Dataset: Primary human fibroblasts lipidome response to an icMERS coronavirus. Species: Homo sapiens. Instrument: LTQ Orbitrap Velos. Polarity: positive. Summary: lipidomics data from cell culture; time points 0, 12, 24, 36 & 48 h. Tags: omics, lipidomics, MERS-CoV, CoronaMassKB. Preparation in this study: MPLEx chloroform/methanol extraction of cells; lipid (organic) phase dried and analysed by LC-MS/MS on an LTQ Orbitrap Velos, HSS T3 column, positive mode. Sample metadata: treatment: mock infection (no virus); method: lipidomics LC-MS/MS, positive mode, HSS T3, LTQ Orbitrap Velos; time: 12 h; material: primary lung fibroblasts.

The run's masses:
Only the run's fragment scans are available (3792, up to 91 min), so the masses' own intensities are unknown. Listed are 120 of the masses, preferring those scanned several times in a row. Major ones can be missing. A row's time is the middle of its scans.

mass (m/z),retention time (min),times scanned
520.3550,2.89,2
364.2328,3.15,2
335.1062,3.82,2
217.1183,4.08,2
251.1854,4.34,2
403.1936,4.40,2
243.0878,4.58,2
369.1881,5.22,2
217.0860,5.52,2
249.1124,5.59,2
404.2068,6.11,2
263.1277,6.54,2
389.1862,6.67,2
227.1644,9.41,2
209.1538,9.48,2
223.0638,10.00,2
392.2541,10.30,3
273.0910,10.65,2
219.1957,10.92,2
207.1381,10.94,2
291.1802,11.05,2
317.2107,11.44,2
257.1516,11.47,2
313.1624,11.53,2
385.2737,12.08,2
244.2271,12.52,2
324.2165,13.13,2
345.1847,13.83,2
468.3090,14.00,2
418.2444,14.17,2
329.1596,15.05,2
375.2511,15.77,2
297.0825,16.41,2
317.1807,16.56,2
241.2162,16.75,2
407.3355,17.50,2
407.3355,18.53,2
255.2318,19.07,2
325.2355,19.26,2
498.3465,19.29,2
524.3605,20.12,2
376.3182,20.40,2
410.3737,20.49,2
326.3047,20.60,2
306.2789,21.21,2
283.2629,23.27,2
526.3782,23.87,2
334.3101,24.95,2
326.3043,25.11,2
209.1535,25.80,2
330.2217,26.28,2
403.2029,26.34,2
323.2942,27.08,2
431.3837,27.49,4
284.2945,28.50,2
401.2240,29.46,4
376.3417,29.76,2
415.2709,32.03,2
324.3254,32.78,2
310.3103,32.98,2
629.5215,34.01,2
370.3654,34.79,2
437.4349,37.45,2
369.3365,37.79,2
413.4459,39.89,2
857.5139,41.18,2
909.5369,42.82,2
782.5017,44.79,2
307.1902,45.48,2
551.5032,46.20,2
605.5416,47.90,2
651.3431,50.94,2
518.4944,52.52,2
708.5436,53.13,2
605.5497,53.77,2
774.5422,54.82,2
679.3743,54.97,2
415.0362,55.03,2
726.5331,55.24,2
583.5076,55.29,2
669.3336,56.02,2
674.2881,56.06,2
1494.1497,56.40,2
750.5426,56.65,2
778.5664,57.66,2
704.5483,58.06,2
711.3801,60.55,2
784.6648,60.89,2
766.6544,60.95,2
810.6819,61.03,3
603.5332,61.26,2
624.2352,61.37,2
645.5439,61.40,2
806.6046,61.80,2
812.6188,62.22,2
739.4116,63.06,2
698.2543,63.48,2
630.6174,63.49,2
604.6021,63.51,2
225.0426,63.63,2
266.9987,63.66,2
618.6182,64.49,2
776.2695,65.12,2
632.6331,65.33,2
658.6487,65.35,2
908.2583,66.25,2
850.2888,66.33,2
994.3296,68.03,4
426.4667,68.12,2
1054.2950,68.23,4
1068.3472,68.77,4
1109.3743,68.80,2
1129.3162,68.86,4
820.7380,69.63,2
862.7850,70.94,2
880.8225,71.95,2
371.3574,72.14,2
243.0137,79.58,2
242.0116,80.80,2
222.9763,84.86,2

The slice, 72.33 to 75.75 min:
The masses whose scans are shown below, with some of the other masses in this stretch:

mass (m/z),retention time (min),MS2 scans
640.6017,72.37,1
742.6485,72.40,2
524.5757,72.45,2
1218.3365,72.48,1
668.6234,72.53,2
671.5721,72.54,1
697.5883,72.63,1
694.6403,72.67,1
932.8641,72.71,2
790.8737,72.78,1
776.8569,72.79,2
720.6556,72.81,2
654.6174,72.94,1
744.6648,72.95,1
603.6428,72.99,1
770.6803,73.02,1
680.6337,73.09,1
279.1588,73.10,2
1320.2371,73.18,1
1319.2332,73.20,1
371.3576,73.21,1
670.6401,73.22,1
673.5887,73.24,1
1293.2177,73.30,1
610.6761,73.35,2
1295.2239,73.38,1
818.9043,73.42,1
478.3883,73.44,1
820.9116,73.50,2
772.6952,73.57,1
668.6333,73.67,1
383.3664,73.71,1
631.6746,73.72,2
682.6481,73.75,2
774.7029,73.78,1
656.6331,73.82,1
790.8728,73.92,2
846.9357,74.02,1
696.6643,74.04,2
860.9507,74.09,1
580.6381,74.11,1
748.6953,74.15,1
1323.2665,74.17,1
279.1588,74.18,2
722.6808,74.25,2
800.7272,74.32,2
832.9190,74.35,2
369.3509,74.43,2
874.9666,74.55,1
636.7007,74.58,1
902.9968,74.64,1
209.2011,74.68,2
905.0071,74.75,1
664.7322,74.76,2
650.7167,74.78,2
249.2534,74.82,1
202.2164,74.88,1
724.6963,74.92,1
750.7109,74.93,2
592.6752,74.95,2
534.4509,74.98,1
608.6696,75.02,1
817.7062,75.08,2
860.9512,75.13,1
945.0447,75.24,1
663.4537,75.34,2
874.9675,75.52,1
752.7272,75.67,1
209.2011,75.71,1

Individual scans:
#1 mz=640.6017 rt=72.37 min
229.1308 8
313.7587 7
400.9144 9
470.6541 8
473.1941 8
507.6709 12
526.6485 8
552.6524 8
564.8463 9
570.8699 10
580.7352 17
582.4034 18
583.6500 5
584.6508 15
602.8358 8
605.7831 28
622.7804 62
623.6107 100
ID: Reads as inorganic or metal-containing ion. Confidence 0.65.

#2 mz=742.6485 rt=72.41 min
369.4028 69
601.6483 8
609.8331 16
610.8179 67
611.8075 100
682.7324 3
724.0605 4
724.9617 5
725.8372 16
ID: Best ion formula, uncertain: C51H84NO2+. This scan alone may not settle the call. Some main peaks are unassigned, so the spectrum may be mixed.

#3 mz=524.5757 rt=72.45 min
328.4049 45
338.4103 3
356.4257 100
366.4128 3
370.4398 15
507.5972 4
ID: The ion is C35H74NO+. This scan alone may not settle the call.

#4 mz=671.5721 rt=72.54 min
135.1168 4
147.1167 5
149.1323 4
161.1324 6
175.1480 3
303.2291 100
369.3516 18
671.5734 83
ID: Level 3: C45H76O2 | [M+Na]+ | CE 18:2 or isomer. The chain is known only by its carbons and double bonds. Class: cholesteryl ester.
Peaks: m/z 161.1324 C12H17+; m/z 303.2291 C18H32NaO2+; m/z 369.3516 C27H45+; m/z 671.5734 C45H76NaO2+ precursor

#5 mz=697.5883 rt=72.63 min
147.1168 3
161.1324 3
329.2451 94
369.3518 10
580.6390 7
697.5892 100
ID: Likely formula C47H78O2 ([M+Na]+, ion C47H78NaO2+). Confidence 0.95. Class: Steroids and steroid derivatives.
Peaks: m/z 329.2451 C20H34NaO2+; m/z 369.3518 C27H45+; m/z 697.5892 C47H78NaO2+ precursor

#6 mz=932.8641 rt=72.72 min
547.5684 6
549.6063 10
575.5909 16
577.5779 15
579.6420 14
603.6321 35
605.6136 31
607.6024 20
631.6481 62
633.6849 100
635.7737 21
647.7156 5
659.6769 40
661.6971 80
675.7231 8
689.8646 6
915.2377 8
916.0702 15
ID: Best ion formula, uncertain: C59H114NO6+.

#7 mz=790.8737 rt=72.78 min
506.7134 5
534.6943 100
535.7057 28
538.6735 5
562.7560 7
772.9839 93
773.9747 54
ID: Best ion formula, uncertain: C54H112NO+. This scan alone may not settle the call.

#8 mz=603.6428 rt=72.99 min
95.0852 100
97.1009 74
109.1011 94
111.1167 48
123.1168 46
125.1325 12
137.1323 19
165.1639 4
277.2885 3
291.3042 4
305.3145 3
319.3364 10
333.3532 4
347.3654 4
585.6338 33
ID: Likely formula C42H82O ([M+H]+, ion C42H83O+). Confidence 0.73.
Peaks: m/z 95.0852 C7H11+; m/z 97.1009 C7H13+; m/z 109.1011 C8H13+; m/z 111.1167 C8H15+; m/z 123.1168 C9H15+; m/z 125.1325 C9H17+; m/z 137.1323 C10H17+; m/z 319.3364 C23H43+; m/z 585.6338 C42H81+

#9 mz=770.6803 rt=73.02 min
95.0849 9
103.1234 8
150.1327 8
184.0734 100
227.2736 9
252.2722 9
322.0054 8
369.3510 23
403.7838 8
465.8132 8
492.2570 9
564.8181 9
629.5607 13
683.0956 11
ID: By mass alone: 103.1234 C5H15N2+, 95.0849 C7H11+.

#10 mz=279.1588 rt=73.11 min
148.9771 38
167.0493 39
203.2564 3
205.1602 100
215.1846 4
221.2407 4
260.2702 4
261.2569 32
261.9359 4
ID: The ion is C16H23O4+. This scan alone may not settle the call. Some main peaks are unassigned, so the spectrum may be mixed.

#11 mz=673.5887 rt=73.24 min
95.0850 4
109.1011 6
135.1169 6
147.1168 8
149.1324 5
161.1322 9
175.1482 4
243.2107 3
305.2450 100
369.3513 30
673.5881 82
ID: Likely formula C45H78O2 ([M+Na]+, ion C45H78NaO2+). Confidence 0.97. Class: Steroids and steroid derivatives.
Peaks: m/z 95.0850 C7H11+; m/z 109.1011 C8H13+; m/z 135.1169 C10H15+; m/z 147.1168 C11H15+; m/z 149.1324 C11H17+; m/z 161.1322 C12H17+; m/z 175.1482 C13H19+; m/z 305.2450 C18H34NaO2+; m/z 369.3513 C27H45+; m/z 673.5881 C45H78NaO2+ precursor

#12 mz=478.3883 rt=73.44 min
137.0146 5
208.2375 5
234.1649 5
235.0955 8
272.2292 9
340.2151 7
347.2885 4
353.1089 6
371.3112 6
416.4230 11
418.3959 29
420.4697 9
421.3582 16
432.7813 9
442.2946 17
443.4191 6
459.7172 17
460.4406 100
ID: Best ion formula, uncertain: C29H52NO4+. This scan alone may not settle the call. Some main peaks are unassigned, so the spectrum may be mixed.

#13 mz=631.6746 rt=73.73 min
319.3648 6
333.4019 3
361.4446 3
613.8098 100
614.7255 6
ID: The ion is C44H87O+. This scan alone may not settle the call. Some main peaks are unassigned, so the spectrum may be mixed.

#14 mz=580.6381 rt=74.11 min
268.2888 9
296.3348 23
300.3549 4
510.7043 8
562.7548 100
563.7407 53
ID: Reads as inorganic or metal-containing ion. Confidence 0.80.

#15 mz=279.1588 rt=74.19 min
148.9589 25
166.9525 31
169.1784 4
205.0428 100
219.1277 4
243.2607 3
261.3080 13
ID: The ion is C16H23O4+. This scan alone may not settle the call. Some main peaks are unassigned, so the spectrum may be mixed.

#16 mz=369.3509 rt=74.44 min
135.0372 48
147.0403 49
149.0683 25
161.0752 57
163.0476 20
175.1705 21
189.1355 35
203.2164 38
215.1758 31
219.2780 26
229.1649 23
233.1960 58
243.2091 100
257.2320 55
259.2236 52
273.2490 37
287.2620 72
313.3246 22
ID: Best ion formula, uncertain: C27H45+. Some main peaks are unassigned, so the spectrum may be mixed.

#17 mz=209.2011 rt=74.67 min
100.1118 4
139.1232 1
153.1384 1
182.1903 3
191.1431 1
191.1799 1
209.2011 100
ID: Likely formula C13H24N2 ([M+H]+, ion C13H25N2+). Confidence 0.81.
Peaks: m/z 100.1118 C6H14N+; m/z 139.1232 C8H15N2+; m/z 153.1384 C9H17N2+; m/z 182.1903 C12H24N+; m/z 209.2011 C13H25N2+ precursor

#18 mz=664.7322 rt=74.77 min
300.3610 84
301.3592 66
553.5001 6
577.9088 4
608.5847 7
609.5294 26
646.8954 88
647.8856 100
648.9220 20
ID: Reads as inorganic or metal-containing ion. Confidence 0.65.

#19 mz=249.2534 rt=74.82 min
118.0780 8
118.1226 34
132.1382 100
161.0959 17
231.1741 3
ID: By mass alone: 132.1382 C7H18NO+, 118.1226 C6H16NO+.

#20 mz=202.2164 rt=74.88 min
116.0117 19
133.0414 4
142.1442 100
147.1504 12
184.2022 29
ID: Best ion formula, uncertain: C12H28NO+. Some main peaks are unassigned, so the spectrum may be mixed.

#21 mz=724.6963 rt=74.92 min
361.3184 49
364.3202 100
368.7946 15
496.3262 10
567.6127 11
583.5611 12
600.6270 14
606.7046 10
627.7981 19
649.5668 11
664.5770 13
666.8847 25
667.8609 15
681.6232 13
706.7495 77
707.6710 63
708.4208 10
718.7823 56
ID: The ion is C49H90NO2+.

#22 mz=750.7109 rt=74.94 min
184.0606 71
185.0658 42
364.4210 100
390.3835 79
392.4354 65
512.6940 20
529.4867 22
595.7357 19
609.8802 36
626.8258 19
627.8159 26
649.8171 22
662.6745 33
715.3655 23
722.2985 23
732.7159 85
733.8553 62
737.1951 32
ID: Best ion formula, uncertain: C51H92NO2+. This scan alone may not settle the call.

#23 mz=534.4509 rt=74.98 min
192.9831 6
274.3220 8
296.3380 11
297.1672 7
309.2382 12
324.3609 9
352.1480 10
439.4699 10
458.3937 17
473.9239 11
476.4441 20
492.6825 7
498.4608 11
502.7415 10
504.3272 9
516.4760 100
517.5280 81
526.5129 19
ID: Best ion formula, uncertain: C33H60NO4+.

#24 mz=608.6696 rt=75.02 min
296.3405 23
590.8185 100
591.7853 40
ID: Best ion formula, uncertain: C41H86NO+.

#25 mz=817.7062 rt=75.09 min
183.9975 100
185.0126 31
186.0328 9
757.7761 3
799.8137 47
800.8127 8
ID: Best ion formula, uncertain: C47H96N2O6P+. What was isolated is the M+2 isotope of that ion.

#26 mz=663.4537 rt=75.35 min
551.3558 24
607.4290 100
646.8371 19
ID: [M+H]+ of C42H63O4P, probably Tris(2,4-di-tert-butylphenyl)phosphate, CC(C)(C)c1ccc(OP(=O)(Oc2ccc(C(C)(C)C)cc2C(C)(C)C)Oc2ccc(C(C)(C)C)cc2C(C)(C)C)c(C(C)(C)C)c1. This scan alone may not settle the call. Confidence 0.74.
Structure candidates for C42H63O4P [M+H]+, most likely first: Tris(2,4-di-tert-butylphenyl)phosphate, CC(C)(C)c1ccc(OP(=O)(Oc2ccc(C(C)(C)C)cc2C(C)(C)C)Oc2ccc(C(C)(C)C)cc2C(C)(C)C)c(C(C)(C)C)c1: 0.74; tris(3,5-ditert-butylphenyl) phosphate, CC(C)(C)c1cc(OP(=O)(Oc2cc(C(C)(C)C)cc(C(C)(C)C)c2)Oc2cc(C(C)(C)C)cc(C(C)(C)C)c2)cc(C(C)(C)C)c1: 0.04; other: 0.22
Peaks: m/z 607.4290 C39H60O3P+

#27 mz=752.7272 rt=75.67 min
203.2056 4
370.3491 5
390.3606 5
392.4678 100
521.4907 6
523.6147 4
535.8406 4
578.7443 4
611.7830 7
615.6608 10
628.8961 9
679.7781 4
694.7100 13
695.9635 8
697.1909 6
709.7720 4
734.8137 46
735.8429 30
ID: Best ion formula, uncertain: C51H94NO2+. Some main peaks are unassigned, so the spectrum may be mixed.

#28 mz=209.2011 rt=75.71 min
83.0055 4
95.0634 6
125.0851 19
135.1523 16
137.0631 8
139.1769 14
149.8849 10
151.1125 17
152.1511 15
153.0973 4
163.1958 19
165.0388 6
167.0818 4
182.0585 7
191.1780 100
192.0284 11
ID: The ion is C13H25N2+. This scan alone may not settle the call. Some main peaks are unassigned, so the spectrum may be mixed.

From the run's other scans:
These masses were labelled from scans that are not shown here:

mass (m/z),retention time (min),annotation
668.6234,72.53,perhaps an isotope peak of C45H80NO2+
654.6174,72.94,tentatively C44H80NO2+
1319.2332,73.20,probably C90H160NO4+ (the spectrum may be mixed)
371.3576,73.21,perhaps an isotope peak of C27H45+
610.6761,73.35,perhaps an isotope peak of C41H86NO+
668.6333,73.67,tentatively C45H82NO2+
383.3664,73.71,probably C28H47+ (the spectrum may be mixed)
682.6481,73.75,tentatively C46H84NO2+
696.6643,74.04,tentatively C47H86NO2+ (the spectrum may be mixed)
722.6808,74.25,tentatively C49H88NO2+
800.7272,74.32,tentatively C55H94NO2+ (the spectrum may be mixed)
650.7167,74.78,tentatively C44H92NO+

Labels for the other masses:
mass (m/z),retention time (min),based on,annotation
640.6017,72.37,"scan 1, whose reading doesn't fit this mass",no label
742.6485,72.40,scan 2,tentatively C51H84NO2+ (the spectrum may be mixed)
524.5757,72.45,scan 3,probably C35H74NO+
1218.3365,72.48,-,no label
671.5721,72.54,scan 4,"tentatively CE 18:2 or an isomer, C45H76O2 [M+Na]+"
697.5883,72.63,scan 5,probably C47H78O2 [M+Na]+
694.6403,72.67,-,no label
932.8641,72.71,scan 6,tentatively C59H114NO6+
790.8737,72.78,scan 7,tentatively C54H112NO+
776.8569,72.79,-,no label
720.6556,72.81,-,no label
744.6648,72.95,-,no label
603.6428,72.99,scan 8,probably C42H82O [M+H]+
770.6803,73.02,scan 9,no label
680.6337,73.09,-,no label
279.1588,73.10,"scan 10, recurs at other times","probably C16H23O4+ (the spectrum may be mixed) (perhaps background, or a peak's tail)"
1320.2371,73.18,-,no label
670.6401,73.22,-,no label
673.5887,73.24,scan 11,probably C45H78O2 [M+Na]+
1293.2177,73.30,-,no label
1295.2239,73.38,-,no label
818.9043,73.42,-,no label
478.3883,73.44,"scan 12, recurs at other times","tentatively C29H52NO4+ (the spectrum may be mixed) (perhaps background, or a peak's tail)"
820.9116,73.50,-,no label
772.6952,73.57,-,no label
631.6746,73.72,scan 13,probably C44H87O+ (the spectrum may be mixed)
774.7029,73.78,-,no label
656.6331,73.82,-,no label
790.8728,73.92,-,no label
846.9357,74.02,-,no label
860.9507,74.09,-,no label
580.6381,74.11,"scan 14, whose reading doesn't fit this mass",no label
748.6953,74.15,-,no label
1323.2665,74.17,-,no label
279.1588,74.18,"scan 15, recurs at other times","probably C16H23O4+ (the spectrum may be mixed) (perhaps background, or a peak's tail)"
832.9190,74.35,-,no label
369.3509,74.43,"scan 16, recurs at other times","tentatively C27H45+ (the spectrum may be mixed) (perhaps background, or a peak's tail)"
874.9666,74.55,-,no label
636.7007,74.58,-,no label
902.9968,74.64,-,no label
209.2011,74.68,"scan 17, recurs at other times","probably C13H24N2 [M+H]+ (perhaps background, or a peak's tail)"
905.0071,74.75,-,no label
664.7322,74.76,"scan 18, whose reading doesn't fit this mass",no label
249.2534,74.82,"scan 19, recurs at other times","no label (perhaps background, or a peak's tail)"
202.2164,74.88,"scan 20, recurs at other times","tentatively C12H28NO+ (the spectrum may be mixed) (perhaps background, or a peak's tail)"
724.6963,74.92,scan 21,probably C49H90NO2+
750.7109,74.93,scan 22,tentatively C51H92NO2+
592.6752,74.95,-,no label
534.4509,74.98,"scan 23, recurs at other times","tentatively C33H60NO4+ (perhaps background, or a peak's tail)"
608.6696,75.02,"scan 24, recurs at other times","tentatively C41H86NO+ (perhaps background, or a peak's tail)"
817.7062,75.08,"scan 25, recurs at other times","perhaps an isotope peak of C47H96N2O6P+ (perhaps background, or a peak's tail)"
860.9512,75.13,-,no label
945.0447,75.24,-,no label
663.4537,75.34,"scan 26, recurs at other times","likely Tris(2,4-di-tert-butylphenyl)phosphate, C42H63O4P [M+H]+, usually a lab contaminant (perhaps background, or a peak's tail)"
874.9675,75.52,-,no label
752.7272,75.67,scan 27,tentatively C51H94NO2+ (the spectrum may be mixed)
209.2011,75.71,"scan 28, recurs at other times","probably C13H25N2+ (the spectrum may be mixed) (perhaps background, or a peak's tail)"